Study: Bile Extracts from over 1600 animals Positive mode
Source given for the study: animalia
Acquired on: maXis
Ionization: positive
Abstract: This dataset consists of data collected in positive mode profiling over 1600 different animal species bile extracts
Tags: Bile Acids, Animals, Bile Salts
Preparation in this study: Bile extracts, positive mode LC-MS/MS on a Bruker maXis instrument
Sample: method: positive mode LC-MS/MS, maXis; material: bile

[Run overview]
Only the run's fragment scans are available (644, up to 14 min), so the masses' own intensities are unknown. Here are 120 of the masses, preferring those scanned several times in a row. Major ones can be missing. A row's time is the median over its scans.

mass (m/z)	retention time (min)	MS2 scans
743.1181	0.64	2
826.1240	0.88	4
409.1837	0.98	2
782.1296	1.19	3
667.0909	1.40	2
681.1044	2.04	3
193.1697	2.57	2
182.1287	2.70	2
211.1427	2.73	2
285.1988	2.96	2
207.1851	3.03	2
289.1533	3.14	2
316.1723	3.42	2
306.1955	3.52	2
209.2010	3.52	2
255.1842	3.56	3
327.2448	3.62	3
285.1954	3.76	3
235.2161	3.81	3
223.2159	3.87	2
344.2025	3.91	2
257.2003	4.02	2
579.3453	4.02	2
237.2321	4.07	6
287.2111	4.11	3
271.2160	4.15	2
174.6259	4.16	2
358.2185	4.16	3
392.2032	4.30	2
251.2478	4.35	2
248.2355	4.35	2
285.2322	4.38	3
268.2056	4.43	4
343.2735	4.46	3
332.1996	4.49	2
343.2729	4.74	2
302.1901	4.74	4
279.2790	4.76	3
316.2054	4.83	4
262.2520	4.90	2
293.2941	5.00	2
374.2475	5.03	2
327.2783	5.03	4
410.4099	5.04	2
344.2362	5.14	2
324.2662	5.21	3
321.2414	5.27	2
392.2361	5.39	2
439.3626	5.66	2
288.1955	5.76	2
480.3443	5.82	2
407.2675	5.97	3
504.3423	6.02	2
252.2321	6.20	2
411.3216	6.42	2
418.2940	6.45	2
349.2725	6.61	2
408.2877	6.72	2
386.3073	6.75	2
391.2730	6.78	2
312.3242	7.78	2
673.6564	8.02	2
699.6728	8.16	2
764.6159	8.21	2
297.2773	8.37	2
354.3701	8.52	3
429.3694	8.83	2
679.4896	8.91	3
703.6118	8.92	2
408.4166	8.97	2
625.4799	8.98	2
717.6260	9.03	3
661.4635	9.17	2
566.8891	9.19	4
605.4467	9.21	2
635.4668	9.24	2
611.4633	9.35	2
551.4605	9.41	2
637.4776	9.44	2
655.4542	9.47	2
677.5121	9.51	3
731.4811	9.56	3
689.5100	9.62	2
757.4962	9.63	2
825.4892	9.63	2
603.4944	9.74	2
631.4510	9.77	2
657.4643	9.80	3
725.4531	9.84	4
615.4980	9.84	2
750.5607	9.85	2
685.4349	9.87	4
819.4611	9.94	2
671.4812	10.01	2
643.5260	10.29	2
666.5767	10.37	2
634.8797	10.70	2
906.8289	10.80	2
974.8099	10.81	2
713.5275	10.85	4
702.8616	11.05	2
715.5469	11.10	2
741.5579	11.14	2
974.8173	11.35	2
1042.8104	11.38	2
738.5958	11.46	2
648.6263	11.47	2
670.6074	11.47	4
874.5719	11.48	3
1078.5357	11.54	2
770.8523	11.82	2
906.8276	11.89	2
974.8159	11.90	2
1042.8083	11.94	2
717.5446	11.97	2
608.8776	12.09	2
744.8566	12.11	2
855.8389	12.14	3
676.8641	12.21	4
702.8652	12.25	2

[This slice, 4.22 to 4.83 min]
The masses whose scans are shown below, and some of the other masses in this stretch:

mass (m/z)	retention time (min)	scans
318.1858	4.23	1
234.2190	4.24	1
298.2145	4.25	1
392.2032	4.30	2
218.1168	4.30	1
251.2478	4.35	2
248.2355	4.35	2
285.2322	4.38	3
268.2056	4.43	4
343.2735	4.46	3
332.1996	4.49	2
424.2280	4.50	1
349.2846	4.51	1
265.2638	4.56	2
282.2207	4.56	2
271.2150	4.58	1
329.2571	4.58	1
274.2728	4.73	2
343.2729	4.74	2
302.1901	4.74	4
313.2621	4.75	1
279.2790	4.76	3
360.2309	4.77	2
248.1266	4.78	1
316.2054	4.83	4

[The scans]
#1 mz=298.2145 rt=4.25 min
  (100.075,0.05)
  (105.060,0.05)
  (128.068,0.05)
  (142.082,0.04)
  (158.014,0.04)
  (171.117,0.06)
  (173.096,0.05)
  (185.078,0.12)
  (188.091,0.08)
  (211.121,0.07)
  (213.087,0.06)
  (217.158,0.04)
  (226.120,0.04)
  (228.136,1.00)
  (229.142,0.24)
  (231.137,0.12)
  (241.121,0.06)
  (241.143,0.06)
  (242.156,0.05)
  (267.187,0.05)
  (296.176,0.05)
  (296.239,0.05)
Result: Small ions: 171.117 C13H15+. Candidate ion formulas, none certain: C20H28NO+, score 0.33. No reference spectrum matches.

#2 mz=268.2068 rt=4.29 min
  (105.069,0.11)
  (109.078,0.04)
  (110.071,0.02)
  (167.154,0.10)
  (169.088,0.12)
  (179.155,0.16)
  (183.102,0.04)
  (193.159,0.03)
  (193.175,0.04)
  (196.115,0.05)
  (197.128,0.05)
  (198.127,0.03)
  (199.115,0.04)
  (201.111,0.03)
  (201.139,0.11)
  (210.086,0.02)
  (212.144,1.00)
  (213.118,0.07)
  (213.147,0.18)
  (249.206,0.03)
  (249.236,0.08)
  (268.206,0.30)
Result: Mass differences fit C4H8 to 212.144. Candidate ion formulas, none certain: C19H26N+, score 0.26. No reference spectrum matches.

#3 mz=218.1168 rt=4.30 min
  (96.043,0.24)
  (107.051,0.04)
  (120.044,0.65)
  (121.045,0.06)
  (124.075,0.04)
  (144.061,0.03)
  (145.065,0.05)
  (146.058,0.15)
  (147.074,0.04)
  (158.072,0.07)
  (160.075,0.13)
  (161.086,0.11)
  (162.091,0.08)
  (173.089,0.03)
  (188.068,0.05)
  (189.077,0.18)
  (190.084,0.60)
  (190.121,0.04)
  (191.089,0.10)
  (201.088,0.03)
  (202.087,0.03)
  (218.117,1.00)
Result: Ion C13H16NO2+, likely [M+H]+ of C13H15NO2; structure open. Estimated probability 0.94.
Peaks:
96.043 C5H6NO+ (loss of C8H10O)
120.044 C7H6NO+ (loss of C6H10O)
124.075 C7H10NO+ (loss of C6H6O)
145.065 C10H9O+ (loss of C3H7NO)
146.058 C9H8NO+ (loss of C4H8O)
160.075 C10H10NO+ (loss of C3H6O)
162.091 C10H12NO+ (loss of C3H4O)
190.084 C11H12NO2+ (loss of C2H4)
190.121 C12H16NO+ (loss of CO)
202.087 C12H12NO2+ (loss of CH4)
218.117 C13H16NO2+ precursor

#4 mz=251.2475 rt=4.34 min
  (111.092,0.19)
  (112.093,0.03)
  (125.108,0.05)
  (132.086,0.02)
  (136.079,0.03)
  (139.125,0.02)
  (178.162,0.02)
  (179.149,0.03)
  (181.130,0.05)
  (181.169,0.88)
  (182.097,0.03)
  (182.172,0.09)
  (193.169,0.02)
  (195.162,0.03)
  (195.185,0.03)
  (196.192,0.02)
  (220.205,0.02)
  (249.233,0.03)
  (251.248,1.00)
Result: The ion is C16H31N2+. Estimated probability 0.99.
Peaks:
111.092 C6H11N2+ (loss of C10H20)
125.108 C7H13N2+ (loss of C9H18)
181.169 C11H21N2+ (loss of C5H10)
251.248 C16H31N2+ precursor

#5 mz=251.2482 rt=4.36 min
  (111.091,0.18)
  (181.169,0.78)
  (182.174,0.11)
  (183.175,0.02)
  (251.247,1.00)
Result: Ion C16H31N2+, likely [M+H]+ of C16H30N2; structure open. Estimated probability 0.73.
Peaks:
111.091 C6H11N2+ (loss of C10H20)
181.169 C11H21N2+ (loss of C5H10)
251.247 C16H31N2+ precursor

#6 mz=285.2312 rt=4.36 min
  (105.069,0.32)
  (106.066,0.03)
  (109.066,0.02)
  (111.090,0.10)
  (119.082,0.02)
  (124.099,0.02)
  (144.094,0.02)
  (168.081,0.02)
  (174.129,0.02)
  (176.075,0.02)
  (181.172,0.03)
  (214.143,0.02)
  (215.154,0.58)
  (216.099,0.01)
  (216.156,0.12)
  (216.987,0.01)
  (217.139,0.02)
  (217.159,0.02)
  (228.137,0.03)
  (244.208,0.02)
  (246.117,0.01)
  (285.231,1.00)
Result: Candidate ion formulas, none certain: C19H29N2+, score 0.66. If right, neutral C19H28N2, [M+H]+. Under C19H29N2+: fragments: 215.154 C14H19N2+, 174.129 C12H16N+, 111.090 C6H11N2+, 106.066 C7H8N+, 105.069 C8H9+. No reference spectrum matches.

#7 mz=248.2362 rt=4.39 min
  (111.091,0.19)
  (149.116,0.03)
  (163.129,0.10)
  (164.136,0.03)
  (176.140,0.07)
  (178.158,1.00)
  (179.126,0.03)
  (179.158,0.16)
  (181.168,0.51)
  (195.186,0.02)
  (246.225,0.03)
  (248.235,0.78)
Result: Tentative composition C17H30N+. Estimated probability 0.55.
Peaks:
178.158 C12H20N+ (loss of C5H10)
248.235 C17H30N+ precursor

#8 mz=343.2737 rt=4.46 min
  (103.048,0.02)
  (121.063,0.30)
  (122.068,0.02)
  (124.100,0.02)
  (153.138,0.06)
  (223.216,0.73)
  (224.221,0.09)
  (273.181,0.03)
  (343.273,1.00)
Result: Tentative composition C22H35N2O+. Estimated probability 0.52.
Peaks:
153.138 C9H17N2+ (loss of C13H18O)
223.216 C14H27N2+ (loss of C8H8O)
343.273 C22H35N2O+ precursor

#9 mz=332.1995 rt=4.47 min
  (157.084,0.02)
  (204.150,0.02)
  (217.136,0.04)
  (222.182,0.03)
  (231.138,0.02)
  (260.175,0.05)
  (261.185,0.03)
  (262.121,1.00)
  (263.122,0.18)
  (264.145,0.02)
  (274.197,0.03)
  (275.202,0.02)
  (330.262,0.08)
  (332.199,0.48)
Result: [M+H]+ of C23H25NO; best candidate, uncertain: Murrayazoline, Cc1cc2c3ccccc3n3c2c2c1OC1(C)CCC(C2C1)C3(C)C. Estimated probability 0.54.
Peaks:
262.121 C18H16NO+ (loss of C5H10)
332.199 C23H26NO+ precursor
Structure candidates for C23H25NO [M+H]+, most likely first:
Murrayazoline, Cc1cc2c3ccccc3n3c2c2c1OC1(C)CCC(C2C1)C3(C)C, p=54%
none of these, p=46%

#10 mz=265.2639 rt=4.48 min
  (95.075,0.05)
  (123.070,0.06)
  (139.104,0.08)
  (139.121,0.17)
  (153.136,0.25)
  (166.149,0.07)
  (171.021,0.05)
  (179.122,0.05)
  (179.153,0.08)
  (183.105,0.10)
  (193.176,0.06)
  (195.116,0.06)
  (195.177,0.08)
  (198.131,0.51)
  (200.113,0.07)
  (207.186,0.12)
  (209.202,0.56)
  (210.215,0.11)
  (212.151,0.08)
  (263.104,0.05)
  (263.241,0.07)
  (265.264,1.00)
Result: Mass differences fit C4H8 to 209.202. Formula: undetermined. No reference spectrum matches.

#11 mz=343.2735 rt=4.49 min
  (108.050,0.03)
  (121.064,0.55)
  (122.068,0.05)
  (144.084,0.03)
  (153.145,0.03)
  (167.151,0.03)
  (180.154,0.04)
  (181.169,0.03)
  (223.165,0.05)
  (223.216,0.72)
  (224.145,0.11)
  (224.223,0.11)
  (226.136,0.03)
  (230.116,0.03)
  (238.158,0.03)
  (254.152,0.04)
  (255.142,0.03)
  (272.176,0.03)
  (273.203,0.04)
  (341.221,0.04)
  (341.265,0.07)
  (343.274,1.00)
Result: Candidate ion formulas, none certain: C22H35N2O+, score 0.37. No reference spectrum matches.

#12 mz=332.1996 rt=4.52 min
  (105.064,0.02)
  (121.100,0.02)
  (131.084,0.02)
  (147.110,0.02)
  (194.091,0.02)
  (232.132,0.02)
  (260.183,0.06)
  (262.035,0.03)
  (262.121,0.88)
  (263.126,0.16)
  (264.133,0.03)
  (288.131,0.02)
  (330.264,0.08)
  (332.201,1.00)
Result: Tentative composition C23H26NO+. Estimated probability 0.59.
Peaks:
262.121 C18H16NO+ (loss of C5H10)
332.201 C23H26NO+ precursor
Structure candidates for C23H25NO [M+H]+, most likely first:
Murrayazoline, Cc1cc2c3ccccc3n3c2c2c1OC1(C)CCC(C2C1)C3(C)C, p=44%
Isomurrayazoline, Cc1ccc2c(c1)c1ccc3c4c1n2C(C)(C)C1CCC(C)(CC41)O3, p=3%
none of these, p=53%

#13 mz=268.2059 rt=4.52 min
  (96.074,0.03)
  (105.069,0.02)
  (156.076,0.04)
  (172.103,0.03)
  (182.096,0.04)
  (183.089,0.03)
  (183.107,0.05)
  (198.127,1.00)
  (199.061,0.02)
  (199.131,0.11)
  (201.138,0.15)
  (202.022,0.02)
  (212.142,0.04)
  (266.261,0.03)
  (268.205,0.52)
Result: Tentative composition C19H26N+. Estimated probability 0.54.
Peaks:
198.127 C14H16N+ (loss of C5H10)
268.205 C19H26N+ precursor

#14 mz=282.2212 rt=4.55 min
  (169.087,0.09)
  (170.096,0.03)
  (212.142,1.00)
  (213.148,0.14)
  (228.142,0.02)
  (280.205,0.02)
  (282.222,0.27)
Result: Tentative composition C20H28N+. Estimated probability 0.59.
Peaks:
212.142 C15H18N+ (loss of C5H10)
282.222 C20H28N+ precursor

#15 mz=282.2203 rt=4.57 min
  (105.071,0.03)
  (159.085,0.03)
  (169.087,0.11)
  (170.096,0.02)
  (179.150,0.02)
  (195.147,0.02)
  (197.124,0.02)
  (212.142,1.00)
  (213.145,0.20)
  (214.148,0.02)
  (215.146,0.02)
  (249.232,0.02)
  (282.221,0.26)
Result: Candidate ion formulas, none certain: C20H28N+, score 0.83. If right, neutral C20H27N, [M+H]+. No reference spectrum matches.

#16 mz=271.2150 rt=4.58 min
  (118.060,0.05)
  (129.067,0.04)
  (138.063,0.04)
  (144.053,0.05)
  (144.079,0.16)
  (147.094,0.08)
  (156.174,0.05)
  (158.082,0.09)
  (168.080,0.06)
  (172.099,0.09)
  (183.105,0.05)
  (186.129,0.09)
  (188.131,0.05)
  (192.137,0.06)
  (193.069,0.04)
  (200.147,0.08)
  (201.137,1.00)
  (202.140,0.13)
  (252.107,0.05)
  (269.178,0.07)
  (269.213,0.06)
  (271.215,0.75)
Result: Small ions: 156.174 C10H22N+. Candidate ion formulas, none certain: C18H27N2+, score 0.24. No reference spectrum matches.

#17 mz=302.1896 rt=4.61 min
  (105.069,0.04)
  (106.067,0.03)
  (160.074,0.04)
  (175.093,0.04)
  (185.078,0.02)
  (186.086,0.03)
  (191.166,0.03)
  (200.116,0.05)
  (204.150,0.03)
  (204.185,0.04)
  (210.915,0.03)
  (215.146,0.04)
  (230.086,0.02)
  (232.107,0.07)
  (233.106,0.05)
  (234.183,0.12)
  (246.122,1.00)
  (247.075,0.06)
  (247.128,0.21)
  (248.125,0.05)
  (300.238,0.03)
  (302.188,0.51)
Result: Tentative composition C22H24N+. This scan alone may not settle the call. Much of the strong signal is not assigned to this ion.

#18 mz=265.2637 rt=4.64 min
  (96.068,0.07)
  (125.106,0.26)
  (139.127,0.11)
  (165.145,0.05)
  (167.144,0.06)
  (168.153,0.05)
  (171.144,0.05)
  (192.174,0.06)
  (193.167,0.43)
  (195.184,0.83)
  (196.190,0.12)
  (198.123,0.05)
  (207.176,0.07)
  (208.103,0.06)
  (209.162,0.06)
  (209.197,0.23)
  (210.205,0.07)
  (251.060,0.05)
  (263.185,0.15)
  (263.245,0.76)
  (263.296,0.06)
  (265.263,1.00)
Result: Tentative composition C17H33N2+.

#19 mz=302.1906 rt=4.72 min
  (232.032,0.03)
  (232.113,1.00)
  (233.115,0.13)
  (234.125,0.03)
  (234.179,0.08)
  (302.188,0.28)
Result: Tentative composition C22H24N+. This scan alone may not settle the call. Estimated probability 0.76.
Peaks:
232.113 C17H14N+ (loss of C5H10)
302.188 C22H24N+ precursor

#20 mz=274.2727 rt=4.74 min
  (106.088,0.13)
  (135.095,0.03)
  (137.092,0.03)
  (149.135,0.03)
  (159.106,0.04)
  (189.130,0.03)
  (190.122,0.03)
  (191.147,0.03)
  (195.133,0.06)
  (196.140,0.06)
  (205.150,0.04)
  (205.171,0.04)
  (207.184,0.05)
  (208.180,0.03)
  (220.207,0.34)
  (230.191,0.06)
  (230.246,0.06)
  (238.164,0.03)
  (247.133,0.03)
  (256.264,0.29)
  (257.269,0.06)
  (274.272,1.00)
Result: Tentative composition C16H36NO2+.

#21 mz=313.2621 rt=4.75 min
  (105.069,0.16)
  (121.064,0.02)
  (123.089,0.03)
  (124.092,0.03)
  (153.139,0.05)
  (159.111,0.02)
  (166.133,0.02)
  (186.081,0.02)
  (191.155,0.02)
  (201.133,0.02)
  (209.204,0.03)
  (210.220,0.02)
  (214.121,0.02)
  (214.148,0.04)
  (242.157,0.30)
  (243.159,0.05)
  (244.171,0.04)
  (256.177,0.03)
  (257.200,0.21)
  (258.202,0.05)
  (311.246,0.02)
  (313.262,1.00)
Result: Mass differences fit C4H8 to 257.200. Small ions: 153.139 C9H17N2+. Formula: undetermined. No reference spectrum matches.

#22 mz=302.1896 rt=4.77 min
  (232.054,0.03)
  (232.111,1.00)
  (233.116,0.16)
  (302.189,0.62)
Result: Tentative composition C22H24N+. This scan alone may not settle the call. Estimated probability 0.76.
Peaks:
232.111 C17H14N+ (loss of C5H10)
302.189 C22H24N+ precursor

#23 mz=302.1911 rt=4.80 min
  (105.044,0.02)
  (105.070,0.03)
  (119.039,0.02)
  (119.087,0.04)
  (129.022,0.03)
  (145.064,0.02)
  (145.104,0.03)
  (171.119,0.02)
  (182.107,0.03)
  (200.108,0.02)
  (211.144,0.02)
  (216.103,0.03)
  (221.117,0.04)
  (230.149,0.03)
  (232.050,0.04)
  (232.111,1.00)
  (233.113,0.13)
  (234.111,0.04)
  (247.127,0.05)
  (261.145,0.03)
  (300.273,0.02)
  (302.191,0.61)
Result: Tentative composition C22H24N+. This scan alone may not settle the call. Estimated probability 0.71.
Peaks:
232.111 C17H14N+ (loss of C5H10)
302.191 C22H24N+ precursor

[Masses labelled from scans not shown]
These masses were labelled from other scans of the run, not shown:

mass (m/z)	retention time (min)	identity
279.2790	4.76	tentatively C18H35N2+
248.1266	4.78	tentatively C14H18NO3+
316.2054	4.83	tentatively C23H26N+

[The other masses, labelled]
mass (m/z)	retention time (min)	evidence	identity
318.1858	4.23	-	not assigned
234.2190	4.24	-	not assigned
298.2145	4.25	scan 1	not assigned
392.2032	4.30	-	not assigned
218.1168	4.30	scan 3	probably C13H15NO2 [M+H]+
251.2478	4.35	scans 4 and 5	probably C16H30N2 [M+H]+
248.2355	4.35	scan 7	tentatively C17H30N+
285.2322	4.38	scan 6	not assigned
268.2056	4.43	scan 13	tentatively C19H26N+
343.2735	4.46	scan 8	tentatively C22H35N2O+
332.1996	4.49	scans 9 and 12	tentatively Murrayazoline, C23H25NO [M+H]+
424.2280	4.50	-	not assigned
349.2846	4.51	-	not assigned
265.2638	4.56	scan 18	tentatively C17H33N2+
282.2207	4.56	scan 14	tentatively C20H28N+
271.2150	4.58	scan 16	not assigned
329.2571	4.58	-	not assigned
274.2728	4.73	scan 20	tentatively C16H36NO2+
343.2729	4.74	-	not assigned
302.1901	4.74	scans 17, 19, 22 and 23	tentatively C22H24N+ (the spectrum may be mixed)
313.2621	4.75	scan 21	not assigned
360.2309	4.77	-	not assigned